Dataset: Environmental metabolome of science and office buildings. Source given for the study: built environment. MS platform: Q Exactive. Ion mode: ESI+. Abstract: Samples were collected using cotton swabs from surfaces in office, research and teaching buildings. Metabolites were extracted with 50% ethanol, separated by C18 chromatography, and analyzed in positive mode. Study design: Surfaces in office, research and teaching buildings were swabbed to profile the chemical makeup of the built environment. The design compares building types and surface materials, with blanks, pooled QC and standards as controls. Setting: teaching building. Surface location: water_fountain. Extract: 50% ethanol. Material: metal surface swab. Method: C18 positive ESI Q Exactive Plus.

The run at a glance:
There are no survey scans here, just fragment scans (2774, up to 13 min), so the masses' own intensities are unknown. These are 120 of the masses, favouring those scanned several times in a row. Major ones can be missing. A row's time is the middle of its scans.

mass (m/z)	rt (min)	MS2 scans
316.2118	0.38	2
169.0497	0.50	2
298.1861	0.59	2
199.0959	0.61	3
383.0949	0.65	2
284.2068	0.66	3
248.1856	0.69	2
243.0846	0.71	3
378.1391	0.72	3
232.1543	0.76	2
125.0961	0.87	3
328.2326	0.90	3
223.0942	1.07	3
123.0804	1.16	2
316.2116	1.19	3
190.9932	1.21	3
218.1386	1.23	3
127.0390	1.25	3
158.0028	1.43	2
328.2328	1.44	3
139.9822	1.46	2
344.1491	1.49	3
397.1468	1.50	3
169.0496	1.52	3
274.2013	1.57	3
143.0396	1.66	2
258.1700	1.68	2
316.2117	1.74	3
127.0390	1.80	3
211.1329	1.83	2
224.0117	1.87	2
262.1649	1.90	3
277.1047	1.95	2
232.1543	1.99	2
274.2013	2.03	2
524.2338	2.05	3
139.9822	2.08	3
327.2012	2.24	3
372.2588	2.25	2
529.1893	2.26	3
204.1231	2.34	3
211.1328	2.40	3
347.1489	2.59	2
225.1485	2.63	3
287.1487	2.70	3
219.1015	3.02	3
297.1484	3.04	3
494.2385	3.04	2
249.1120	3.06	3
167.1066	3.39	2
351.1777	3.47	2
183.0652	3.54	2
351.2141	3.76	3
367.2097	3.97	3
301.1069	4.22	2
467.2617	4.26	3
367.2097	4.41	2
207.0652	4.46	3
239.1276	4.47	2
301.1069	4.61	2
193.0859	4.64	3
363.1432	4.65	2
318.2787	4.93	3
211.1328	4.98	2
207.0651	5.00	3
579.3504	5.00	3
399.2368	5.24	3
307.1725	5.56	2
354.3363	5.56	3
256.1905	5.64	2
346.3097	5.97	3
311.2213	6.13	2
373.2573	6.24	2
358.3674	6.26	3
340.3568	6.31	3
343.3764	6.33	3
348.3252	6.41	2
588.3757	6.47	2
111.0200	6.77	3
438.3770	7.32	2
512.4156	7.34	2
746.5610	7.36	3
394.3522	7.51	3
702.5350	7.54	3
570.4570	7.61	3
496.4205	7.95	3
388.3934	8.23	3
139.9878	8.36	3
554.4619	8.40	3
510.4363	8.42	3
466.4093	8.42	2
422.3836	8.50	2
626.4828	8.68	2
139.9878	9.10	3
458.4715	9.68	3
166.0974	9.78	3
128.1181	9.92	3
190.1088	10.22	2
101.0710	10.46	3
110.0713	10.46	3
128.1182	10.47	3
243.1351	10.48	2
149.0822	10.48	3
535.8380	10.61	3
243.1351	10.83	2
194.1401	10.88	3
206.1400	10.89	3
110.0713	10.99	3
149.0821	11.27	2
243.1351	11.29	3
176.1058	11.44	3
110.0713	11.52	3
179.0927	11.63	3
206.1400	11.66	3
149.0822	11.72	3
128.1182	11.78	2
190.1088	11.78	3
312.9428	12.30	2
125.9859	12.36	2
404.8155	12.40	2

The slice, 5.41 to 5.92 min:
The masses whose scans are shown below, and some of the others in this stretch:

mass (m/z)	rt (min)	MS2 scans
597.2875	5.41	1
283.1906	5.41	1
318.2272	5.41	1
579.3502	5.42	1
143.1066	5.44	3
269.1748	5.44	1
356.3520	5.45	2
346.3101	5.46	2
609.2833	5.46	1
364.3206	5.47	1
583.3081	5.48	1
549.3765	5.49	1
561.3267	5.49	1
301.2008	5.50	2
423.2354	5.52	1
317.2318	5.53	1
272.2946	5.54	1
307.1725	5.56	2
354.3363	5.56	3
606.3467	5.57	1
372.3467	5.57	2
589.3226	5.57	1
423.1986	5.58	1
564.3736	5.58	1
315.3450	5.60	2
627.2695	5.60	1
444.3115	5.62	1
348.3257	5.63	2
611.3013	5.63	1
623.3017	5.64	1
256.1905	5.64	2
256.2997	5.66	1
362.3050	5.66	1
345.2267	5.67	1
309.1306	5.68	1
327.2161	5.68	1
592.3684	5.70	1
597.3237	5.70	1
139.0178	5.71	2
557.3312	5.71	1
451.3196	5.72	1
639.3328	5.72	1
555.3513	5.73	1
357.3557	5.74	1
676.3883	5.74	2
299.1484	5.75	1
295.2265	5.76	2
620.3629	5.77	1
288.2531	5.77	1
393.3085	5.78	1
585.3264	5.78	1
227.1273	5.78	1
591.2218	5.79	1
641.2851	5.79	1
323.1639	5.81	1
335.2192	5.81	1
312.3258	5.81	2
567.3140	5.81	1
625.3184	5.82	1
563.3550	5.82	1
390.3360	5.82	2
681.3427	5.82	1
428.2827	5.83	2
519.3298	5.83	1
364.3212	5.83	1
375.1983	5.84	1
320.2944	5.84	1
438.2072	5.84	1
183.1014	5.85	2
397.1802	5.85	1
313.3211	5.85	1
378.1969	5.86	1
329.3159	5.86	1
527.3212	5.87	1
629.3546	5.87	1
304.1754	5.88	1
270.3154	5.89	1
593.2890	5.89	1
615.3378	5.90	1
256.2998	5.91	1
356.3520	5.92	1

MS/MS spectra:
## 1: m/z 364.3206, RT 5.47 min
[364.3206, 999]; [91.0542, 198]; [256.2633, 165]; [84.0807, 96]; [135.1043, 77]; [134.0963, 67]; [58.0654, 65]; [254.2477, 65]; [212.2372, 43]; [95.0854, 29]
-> C23H42NO2+; most likely C23H42NO2 as [M]+. No structure assigned. Likely class: Benzene and substituted derivatives.
Peak formulas, by exact mass: 58.0654: C3H8N+; 84.0807: C5H10N+; 91.0542: C7H7+; 95.0854: C7H11+; 134.0963: C9H12N+; 135.1043: C9H13N+•; 212.2372: C14H30N+; 254.2477: C16H32NO+; 256.2633: C16H34NO+; 364.3206: C23H42NO2+ (precursor)

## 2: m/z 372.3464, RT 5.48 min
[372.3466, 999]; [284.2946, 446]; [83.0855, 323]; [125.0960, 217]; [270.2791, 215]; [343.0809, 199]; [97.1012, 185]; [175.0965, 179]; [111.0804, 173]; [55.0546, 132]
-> Tentative composition C22H46NO3+.
Peak formulas, by exact mass: 55.0546: C4H7+; 83.0855: C6H11+; 97.1012: C7H13+; 111.0804: C7H11O+; 125.0960: C8H13O+; 270.2791: C17H36NO+; 284.2946: C18H38NO+; 372.3466: C22H46NO3+ (precursor)

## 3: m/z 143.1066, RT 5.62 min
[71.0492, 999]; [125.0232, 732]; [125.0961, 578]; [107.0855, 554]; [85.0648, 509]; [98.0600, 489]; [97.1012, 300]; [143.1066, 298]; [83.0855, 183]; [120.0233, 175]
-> Ion formula C8H15O2+; adduct and structure open.
Peak formulas, by exact mass: 71.0492: C4H7O+; 83.0855: C6H11+; 85.0648: C5H9O+; 97.1012: C7H13+; 107.0855: C8H11+; 125.0961: C8H13O+; 143.1066: C8H15O2+ (precursor)

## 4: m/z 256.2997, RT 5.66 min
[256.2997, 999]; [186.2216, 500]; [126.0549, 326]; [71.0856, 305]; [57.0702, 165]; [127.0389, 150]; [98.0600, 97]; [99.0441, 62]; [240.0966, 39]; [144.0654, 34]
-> Ion formula C17H38N+; adduct and structure open. Likely class: Organonitrogen compounds.
Peak formulas, by exact mass: 57.0702: C4H9+; 71.0856: C5H11+; 186.2216: C12H28N+; 256.2997: C17H38N+ (precursor)

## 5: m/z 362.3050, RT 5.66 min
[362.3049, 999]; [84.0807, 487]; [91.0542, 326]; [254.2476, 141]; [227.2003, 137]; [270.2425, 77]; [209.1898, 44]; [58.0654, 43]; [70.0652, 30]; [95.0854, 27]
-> C23H40NO2+; most likely C23H40NO2 as [M]+. No structure assigned. Likely class: Benzene and substituted derivatives.
Peak formulas, by exact mass: 58.0654: C3H8N+; 70.0652: C4H8N+; 84.0807: C5H10N+; 91.0542: C7H7+; 95.0854: C7H11+; 209.1898: C14H25O+; 227.2003: C14H27O2+; 254.2476: C16H32NO+; 270.2425: C16H32NO2+; 362.3049: C23H40NO2+ (precursor)

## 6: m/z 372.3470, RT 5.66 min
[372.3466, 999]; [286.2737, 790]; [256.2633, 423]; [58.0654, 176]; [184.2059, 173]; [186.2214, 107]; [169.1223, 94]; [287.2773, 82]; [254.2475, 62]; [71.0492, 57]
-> Ion formula C22H46NO3+; adduct and structure open.
Peak formulas, by exact mass: 58.0654: C3H8N+; 71.0492: C4H7O+; 169.1223: C10H17O2+; 184.2059: C12H26N+; 186.2214: C12H28N+; 254.2475: C16H32NO+; 256.2633: C16H34NO+; 286.2737: C17H36NO2+; 372.3466: C22H46NO3+ (precursor)

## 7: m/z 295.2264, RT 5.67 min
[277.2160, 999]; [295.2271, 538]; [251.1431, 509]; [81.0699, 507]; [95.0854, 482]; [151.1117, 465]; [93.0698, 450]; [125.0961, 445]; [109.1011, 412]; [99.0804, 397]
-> Ion formula C18H31O3+; adduct and structure open.
Peak formulas, by exact mass: 81.0699: C6H9+; 93.0698: C7H9+; 95.0854: C7H11+; 99.0804: C6H11O+; 109.1011: C8H13+; 125.0961: C8H13O+; 151.1117: C10H15O+; 277.2160: C18H29O2+; 295.2271: C18H31O3+ (precursor)

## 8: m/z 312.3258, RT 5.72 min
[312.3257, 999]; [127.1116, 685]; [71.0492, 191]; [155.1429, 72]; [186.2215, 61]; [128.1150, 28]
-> Ion formula C20H42NO+; adduct and structure open.
Peak formulas, by exact mass: 71.0492: C4H7O+; 127.1116: C8H15O+; 155.1429: C10H19O+; 186.2215: C12H28N+; 312.3257: C20H42NO+ (precursor)

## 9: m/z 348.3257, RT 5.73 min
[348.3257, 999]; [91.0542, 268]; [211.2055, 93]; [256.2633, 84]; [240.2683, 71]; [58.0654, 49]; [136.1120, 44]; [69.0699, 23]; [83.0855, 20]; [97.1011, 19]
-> C23H42NO+; most likely C23H42NO as [M]+. No structure assigned. Likely class: Benzene and substituted derivatives.
Peak formulas, by exact mass: 58.0654: C3H8N+; 69.0699: C5H9+; 83.0855: C6H11+; 91.0542: C7H7+; 97.1011: C7H13+; 136.1120: C9H14N+; 211.2055: C14H27O+; 240.2683: C16H34N+; 256.2633: C16H34NO+; 348.3257: C23H42NO+ (precursor)
Ranked candidates for C23H42NO [M]+: 8% CCCCCCCCCCCCC(O)C[N+](C)(C)Cc1ccccc1 (in silico); 3% CC(O)CCCCCCCCCCCC[N+](C)(C)Cc1ccccc1 (in silico); 89% something else

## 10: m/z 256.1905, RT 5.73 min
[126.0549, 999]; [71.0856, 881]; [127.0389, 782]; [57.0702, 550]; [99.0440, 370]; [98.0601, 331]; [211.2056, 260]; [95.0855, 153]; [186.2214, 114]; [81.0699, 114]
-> C14H26NO3+; most likely C14H25NO3 as [M+H]+. No structure assigned.
Peak formulas, by exact mass: 57.0702: C4H9+; 71.0856: C5H11+; 81.0699: C6H9+; 95.0855: C7H11+; 98.0601: C5H8NO+; 99.0440: C5H7O2+; 126.0549: C6H8NO2+; 127.0389: C6H7O3+

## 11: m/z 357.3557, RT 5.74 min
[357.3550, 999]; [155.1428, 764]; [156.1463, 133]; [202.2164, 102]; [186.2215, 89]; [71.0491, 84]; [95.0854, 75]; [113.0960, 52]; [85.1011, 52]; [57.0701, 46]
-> Tentative composition C22H46NO2+. What was isolated is the M+1 isotope of that ion.

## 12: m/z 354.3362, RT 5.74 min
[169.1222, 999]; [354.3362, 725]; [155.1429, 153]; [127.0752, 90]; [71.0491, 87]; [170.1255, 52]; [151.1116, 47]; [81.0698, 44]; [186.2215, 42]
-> Ion formula C22H44NO2+; adduct and structure open.
Peak formulas, by exact mass: 71.0491: C4H7O+; 81.0698: C6H9+; 127.0752: C7H11O2+; 151.1116: C10H15O+; 155.1429: C10H19O+; 169.1222: C10H17O2+; 186.2215: C12H28N+; 354.3362: C22H44NO2+ (precursor)

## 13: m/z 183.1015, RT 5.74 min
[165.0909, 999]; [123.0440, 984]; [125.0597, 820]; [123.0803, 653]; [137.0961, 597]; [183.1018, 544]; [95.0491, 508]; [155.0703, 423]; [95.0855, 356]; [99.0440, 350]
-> Ion formula C10H15O3+; adduct and structure open.
Peak formulas, by exact mass: 95.0491: C6H7O+; 95.0855: C7H11+; 99.0440: C5H7O2+; 123.0440: C7H7O2+; 123.0803: C8H11O+; 125.0597: C7H9O2+; 137.0961: C9H13O+; 155.0703: C8H11O3+; 165.0909: C10H13O2+; 183.1018: C10H15O3+ (precursor)

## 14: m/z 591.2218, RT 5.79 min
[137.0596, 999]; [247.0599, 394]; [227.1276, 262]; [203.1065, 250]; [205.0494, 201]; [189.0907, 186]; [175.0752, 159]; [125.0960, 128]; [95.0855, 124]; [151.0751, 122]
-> Candidate ion formulas, none certain: C33H35O10+ 0.68. Under C33H35O10+: peaks explained: 247.0599 C13H11O5+, 227.1276 C12H19O4+, 205.0494 C11H9O4+, 203.1065 C13H15O2+, 189.0907 C12H13O2+, 175.0752 C11H11O2+, 151.0751 C9H11O2+, 137.0596 C8H9O2+, 125.0960 C8H13O+, 95.0855 C7H11+.

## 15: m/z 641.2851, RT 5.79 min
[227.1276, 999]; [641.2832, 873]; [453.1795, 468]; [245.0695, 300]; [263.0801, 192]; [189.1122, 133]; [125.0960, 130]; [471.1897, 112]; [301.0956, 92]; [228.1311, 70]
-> Small ions: 125.0960 C8H13O+.

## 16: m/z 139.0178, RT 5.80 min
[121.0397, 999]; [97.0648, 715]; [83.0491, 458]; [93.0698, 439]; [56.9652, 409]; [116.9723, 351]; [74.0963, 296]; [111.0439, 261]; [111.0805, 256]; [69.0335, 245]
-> No confident match or formula.

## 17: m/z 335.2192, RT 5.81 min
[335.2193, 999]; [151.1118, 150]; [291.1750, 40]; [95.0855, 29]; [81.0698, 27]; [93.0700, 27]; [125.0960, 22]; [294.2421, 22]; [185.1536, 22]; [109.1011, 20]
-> Tentative composition C18H32NaO4+. This scan alone may not settle the call.
Peak formulas, by exact mass: 81.0698: C6H9+; 93.0700: C7H9+; 95.0855: C7H11+; 109.1011: C8H13+; 125.0960: C8H13O+; 151.1118: C10H15O+; 185.1536: C11H21O2+; 335.2193: C18H32NaO4+ (precursor)

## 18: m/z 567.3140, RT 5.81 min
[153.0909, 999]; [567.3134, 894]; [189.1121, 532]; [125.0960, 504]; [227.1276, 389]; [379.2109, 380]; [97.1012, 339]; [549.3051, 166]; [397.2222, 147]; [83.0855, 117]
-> Tentative composition C30H47O10+. This ion alone may not settle the call.
Peak formulas, by exact mass: 83.0855: C6H11+; 97.1012: C7H13+; 125.0960: C8H13O+; 153.0909: C9H13O2+; 189.1121: C9H17O4+; 227.1276: C12H19O4+; 379.2109: C21H31O6+; 397.2222: C21H33O7+; 549.3051: C30H45O9+; 567.3134: C30H47O10+ (precursor)

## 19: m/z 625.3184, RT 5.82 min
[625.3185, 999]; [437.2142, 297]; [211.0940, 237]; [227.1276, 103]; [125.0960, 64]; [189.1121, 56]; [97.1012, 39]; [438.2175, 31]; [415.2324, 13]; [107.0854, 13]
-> Tentative composition C30H50NaO12+.
Peak formulas, by exact mass: 97.1012: C7H13+; 107.0854: C8H11+; 125.0960: C8H13O+; 189.1121: C9H17O4+; 211.0940: C9H16NaO4+; 227.1276: C12H19O4+; 415.2324: C21H35O8+; 437.2142: C21H34NaO8+; 625.3185: C30H50NaO12+ (precursor)

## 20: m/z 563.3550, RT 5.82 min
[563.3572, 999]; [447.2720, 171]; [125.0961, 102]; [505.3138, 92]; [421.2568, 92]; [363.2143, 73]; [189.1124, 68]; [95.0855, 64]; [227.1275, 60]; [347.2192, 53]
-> Tentative composition C30H52NaO8+.
Peak formulas, by exact mass: 95.0855: C7H11+; 125.0961: C8H13O+; 189.1124: C9H17O4+; 227.1275: C12H19O4+; 347.2192: C19H32NaO4+; 363.2143: C19H32NaO5+; 447.2720: C24H40NaO6+; 563.3572: C30H52NaO8+ (precursor)

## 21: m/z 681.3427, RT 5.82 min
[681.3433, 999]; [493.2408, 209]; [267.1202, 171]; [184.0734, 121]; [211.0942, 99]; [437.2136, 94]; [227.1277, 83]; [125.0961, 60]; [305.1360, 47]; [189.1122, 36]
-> Small ions: 125.0961 C8H13O+.

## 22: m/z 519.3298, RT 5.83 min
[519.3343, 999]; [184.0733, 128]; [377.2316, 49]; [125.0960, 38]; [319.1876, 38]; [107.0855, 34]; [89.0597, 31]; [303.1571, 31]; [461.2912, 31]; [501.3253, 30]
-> Small ions: 125.0960 C8H13O+, 107.0855 C8H11+, 89.0597 C4H9O2+. Often a marker: 89.0597 (polyethylene glycol unit); isomers are possible. Candidate ion formulas, none certain: C30H47O7+ 0.10.

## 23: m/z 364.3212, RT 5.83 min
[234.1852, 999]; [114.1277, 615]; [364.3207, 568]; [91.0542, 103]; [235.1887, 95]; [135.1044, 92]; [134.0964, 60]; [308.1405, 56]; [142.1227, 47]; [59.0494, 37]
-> Ion formula C23H42NO2+; adduct and structure open.
Peak formulas, by exact mass: 91.0542: C7H7+; 114.1277: C7H16N+; 134.0964: C9H12N+; 142.1227: C8H16NO+; 234.1852: C15H24NO+; 364.3207: C23H42NO2+ (precursor)

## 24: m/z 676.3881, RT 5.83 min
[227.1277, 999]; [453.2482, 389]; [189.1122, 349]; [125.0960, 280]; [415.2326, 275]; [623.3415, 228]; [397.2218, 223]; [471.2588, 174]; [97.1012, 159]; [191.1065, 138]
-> Small ions: 125.0960 C8H13O+, 97.1012 C7H13+. Candidate ion formulas, none certain: C33H58NO13+ 0.22.

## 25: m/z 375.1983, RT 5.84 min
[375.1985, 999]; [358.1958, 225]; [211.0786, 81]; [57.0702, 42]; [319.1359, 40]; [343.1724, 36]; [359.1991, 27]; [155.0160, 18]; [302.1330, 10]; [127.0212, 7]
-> C22H31O3S+; most likely C22H30O3S as [M+H]+. No structure assigned. Likely class: Benzene and substituted derivatives.
Peak formulas, by exact mass: 57.0702: C4H9+; 155.0160: C7H7O2S+; 211.0786: C11H15O2S+; 319.1359: C18H23O3S+; 343.1724: C21H27O2S+; 358.1958: C22H30O2S+•; 375.1985: C22H31O3S+ (precursor)
Ranked candidates for C22H30O3S [M+H]+: 36% Cc1cc(O)c(C(C)(C)C)cc1S(=O)c1cc(C(C)(C)C)c(O)cc1C; 18% Cc1cc(S(=O)c2cc(C)c(O)c(C(C)(C)C)c2)cc(C(C)(C)C)c1O; 46% something else

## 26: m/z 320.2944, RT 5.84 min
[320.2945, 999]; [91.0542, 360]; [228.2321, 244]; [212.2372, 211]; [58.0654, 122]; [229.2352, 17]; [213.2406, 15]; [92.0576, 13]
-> C21H38NO+; most likely C21H38NO as [M]+. No structure assigned. Likely class: Benzene and substituted derivatives.
Peak formulas, by exact mass: 58.0654: C3H8N+; 91.0542: C7H7+; 212.2372: C14H30N+; 228.2321: C14H30NO+; 320.2945: C21H38NO+ (precursor)

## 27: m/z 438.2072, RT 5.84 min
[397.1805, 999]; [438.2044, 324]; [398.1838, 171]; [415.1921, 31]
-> Candidate ion formulas, none certain: C29H28NO3+ 0.14.

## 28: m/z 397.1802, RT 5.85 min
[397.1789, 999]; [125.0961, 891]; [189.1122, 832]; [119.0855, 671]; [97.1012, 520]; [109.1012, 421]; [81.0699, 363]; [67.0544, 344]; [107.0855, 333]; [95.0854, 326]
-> Comes out with scan 25, and together they fit one molecule, C22H30O3S, as [M+H]+ there and [M+Na]+ here. So this ion is probably C22H30NaO3S+.
Peak formulas, by exact mass: 67.0544: C5H7+; 81.0699: C6H9+; 95.0854: C7H11+; 97.1012: C7H13+; 107.0855: C8H11+; 109.1012: C8H13+; 119.0855: C9H11+; 125.0961: C8H13O+; 397.1789: C22H30NaO3S+ (precursor)

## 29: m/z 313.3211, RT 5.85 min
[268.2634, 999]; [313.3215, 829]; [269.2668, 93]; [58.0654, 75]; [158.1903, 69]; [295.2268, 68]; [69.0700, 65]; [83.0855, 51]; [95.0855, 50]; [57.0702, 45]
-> C19H41N2O+; most likely C19H40N2O as [M+H]+. No structure assigned. This scan alone may not settle the call.
Peak formulas, by exact mass: 57.0702: C4H9+; 58.0654: C3H8N+; 69.0700: C5H9+; 83.0855: C6H11+; 95.0855: C7H11+; 158.1903: C10H24N+; 268.2634: C17H34NO+; 313.3215: C19H41N2O+ (precursor)

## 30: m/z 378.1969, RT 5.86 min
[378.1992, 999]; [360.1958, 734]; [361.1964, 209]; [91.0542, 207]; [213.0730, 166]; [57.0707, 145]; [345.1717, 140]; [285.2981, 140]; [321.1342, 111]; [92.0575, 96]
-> Small ions: 91.0542 C7H7+. Often a marker: 91.0542 (benzyl or tropylium); isomers are possible.

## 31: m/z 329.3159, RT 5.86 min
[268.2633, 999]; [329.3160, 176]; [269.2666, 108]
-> C19H41N2O2+; most likely C19H40N2O2 as [M+H]+. No structure assigned.
Peak formulas, by exact mass: 268.2633: C17H34NO+; 329.3160: C19H41N2O2+ (precursor)
Ranked candidates for C19H40N2O2 [M+H]+: 46% N,N-dimethyl-3-(tetradecanoylamino)propan-1-amine oxide, CCCCCCCCCCCCCC(=O)NCCC[N+](C)(C)[O-]; 54% something else

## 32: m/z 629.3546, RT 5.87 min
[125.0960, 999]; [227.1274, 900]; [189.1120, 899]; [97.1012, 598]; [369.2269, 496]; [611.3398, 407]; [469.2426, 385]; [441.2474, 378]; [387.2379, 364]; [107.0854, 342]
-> Small ions: 125.0960 C8H13O+, 107.0854 C8H11+, 97.1012 C7H13+. Candidate ion formulas, none certain: C32H53O12+ 0.26; C33H49N4O8+ 0.11.

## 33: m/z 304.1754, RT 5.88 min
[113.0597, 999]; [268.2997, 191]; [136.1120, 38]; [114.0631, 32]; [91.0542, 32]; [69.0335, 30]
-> Tentatively C=C(C)C(=O)OCCOCCOCCOC(=O)C(=C)C or a related isomer (C14H22O6, [M+NH4]+). Likely class: Carboxylic acids and derivatives.
Peak formulas, by exact mass: 113.0597: C6H9O2+
Ranked candidates for C14H22O6 [M+NH4]+: 45% C=C(C)C(=O)OCCOCCOCCOC(=O)C(=C)C; 55% something else

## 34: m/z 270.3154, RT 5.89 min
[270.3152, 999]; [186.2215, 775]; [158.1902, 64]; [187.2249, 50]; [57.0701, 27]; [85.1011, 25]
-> Ion formula C18H40N+; adduct and structure open. Likely class: Organonitrogen compounds.
Peak formulas, by exact mass: 158.1902: C10H24N+; 186.2215: C12H28N+; 270.3152: C18H40N+ (precursor)

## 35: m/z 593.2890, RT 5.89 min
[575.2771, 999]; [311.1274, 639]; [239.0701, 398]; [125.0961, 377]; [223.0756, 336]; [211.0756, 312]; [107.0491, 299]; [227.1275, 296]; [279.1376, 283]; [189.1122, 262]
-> Tentative composition C38H41O6+.
Peak formulas, by exact mass: 107.0491: C7H7O+; 125.0961: C8H13O+; 189.1122: C9H17O4+; 211.0756: C14H11O2+; 223.0756: C15H11O2+; 227.1275: C12H19O4+; 239.0701: C15H11O3+; 279.1376: C19H19O2+; 311.1274: C19H19O4+; 575.2771: C38H39O5+

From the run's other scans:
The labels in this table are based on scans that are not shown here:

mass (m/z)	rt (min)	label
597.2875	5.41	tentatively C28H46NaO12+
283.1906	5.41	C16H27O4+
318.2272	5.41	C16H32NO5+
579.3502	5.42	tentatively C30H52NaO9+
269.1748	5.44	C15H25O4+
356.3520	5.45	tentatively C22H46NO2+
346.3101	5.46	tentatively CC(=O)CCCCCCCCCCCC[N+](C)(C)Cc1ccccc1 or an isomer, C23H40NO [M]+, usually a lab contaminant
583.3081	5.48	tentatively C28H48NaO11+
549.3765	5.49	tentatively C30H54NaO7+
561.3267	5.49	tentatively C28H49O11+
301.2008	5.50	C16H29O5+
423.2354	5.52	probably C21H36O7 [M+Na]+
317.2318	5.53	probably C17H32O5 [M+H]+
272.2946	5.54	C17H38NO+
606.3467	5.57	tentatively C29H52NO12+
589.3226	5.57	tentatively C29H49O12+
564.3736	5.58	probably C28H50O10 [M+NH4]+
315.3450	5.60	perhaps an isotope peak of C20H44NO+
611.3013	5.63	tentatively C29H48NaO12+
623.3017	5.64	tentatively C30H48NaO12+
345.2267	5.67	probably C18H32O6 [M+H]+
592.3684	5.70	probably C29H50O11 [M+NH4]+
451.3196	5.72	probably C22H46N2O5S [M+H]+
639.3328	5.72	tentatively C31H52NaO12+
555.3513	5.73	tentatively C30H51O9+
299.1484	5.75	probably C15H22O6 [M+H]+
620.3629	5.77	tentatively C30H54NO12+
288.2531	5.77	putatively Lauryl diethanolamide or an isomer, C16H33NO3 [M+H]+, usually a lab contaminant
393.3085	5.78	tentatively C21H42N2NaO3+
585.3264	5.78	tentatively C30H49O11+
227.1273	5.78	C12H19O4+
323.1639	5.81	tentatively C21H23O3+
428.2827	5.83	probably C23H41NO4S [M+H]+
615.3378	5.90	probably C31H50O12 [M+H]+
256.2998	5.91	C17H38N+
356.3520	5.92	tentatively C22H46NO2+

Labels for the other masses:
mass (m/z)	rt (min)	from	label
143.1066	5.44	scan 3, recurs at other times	C8H15O2+ (perhaps background, or a peak's tail)
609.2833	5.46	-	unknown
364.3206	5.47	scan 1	probably C23H42NO2 [M]+
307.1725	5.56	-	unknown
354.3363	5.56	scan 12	C22H44NO2+
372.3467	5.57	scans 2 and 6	tentatively C22H46NO3+
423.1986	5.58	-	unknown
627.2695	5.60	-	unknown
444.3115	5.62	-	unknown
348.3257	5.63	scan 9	probably C23H42NO [M]+
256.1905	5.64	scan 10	probably C14H25NO3 [M+H]+
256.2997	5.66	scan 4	C17H38N+
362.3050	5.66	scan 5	probably C23H40NO2 [M]+
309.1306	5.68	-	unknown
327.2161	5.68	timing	probably [M+H-H2O]+ of the molecule that gives 345.2267 (C18H32O6)
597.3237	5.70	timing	probably [M+Na]+ of the molecule that gives 592.3684 (C29H50O11)
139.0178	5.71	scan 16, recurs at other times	unknown (perhaps background, or a peak's tail)
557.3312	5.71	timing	probably [M+H-H2O]+ of the molecule that gives 592.3684 (C29H50O11)
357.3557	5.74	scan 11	perhaps an isotope peak of C22H46NO2+
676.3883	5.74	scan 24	unknown
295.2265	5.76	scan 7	C18H31O3+
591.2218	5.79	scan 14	unknown
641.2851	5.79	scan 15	unknown
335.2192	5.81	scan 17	tentatively C18H32NaO4+
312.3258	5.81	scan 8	C20H42NO+
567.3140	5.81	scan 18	tentatively C30H47O10+
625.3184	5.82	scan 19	tentatively C30H50NaO12+
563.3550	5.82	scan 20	tentatively C30H52NaO8+
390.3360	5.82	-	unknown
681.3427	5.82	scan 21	unknown
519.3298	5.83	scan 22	unknown
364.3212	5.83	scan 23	C23H42NO2+
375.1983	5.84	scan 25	probably C22H30O3S [M+H]+
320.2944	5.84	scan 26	probably C21H38NO [M]+
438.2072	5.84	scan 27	unknown
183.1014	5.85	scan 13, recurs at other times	C10H15O3+ (perhaps background, or a peak's tail)
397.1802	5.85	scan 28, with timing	probably [M+Na]+ of the molecule that gives 375.1983 (C22H30O3S)
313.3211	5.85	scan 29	probably C19H40N2O [M+H]+
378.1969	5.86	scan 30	unknown
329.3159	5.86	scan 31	probably C19H40N2O2 [M+H]+
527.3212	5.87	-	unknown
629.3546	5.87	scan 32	unknown
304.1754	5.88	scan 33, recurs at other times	tentatively C=C(C)C(=O)OCCOCCOCCOC(=O)C(=C)C or an isomer, C14H22O6 [M+NH4]+, usually a lab contaminant (perhaps background, or a peak's tail)
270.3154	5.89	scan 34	C18H40N+
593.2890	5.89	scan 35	tentatively C38H41O6+

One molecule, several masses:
- At 5.67 min, 2 masses probably come from one molecule, C18H32O6: 345.2267 [M+H]+ and 327.2161 [M+H-H2O]+.
- At 5.70 min, 3 masses probably come from one molecule, C29H50O11: 592.3684 [M+NH4]+, 597.3237 [M+Na]+ and 557.3312 [M+H-H2O]+.
- At 5.84 min, 2 masses probably come from one molecule, C22H30O3S: 375.1983 [M+H]+ and 397.1802 [M+Na]+.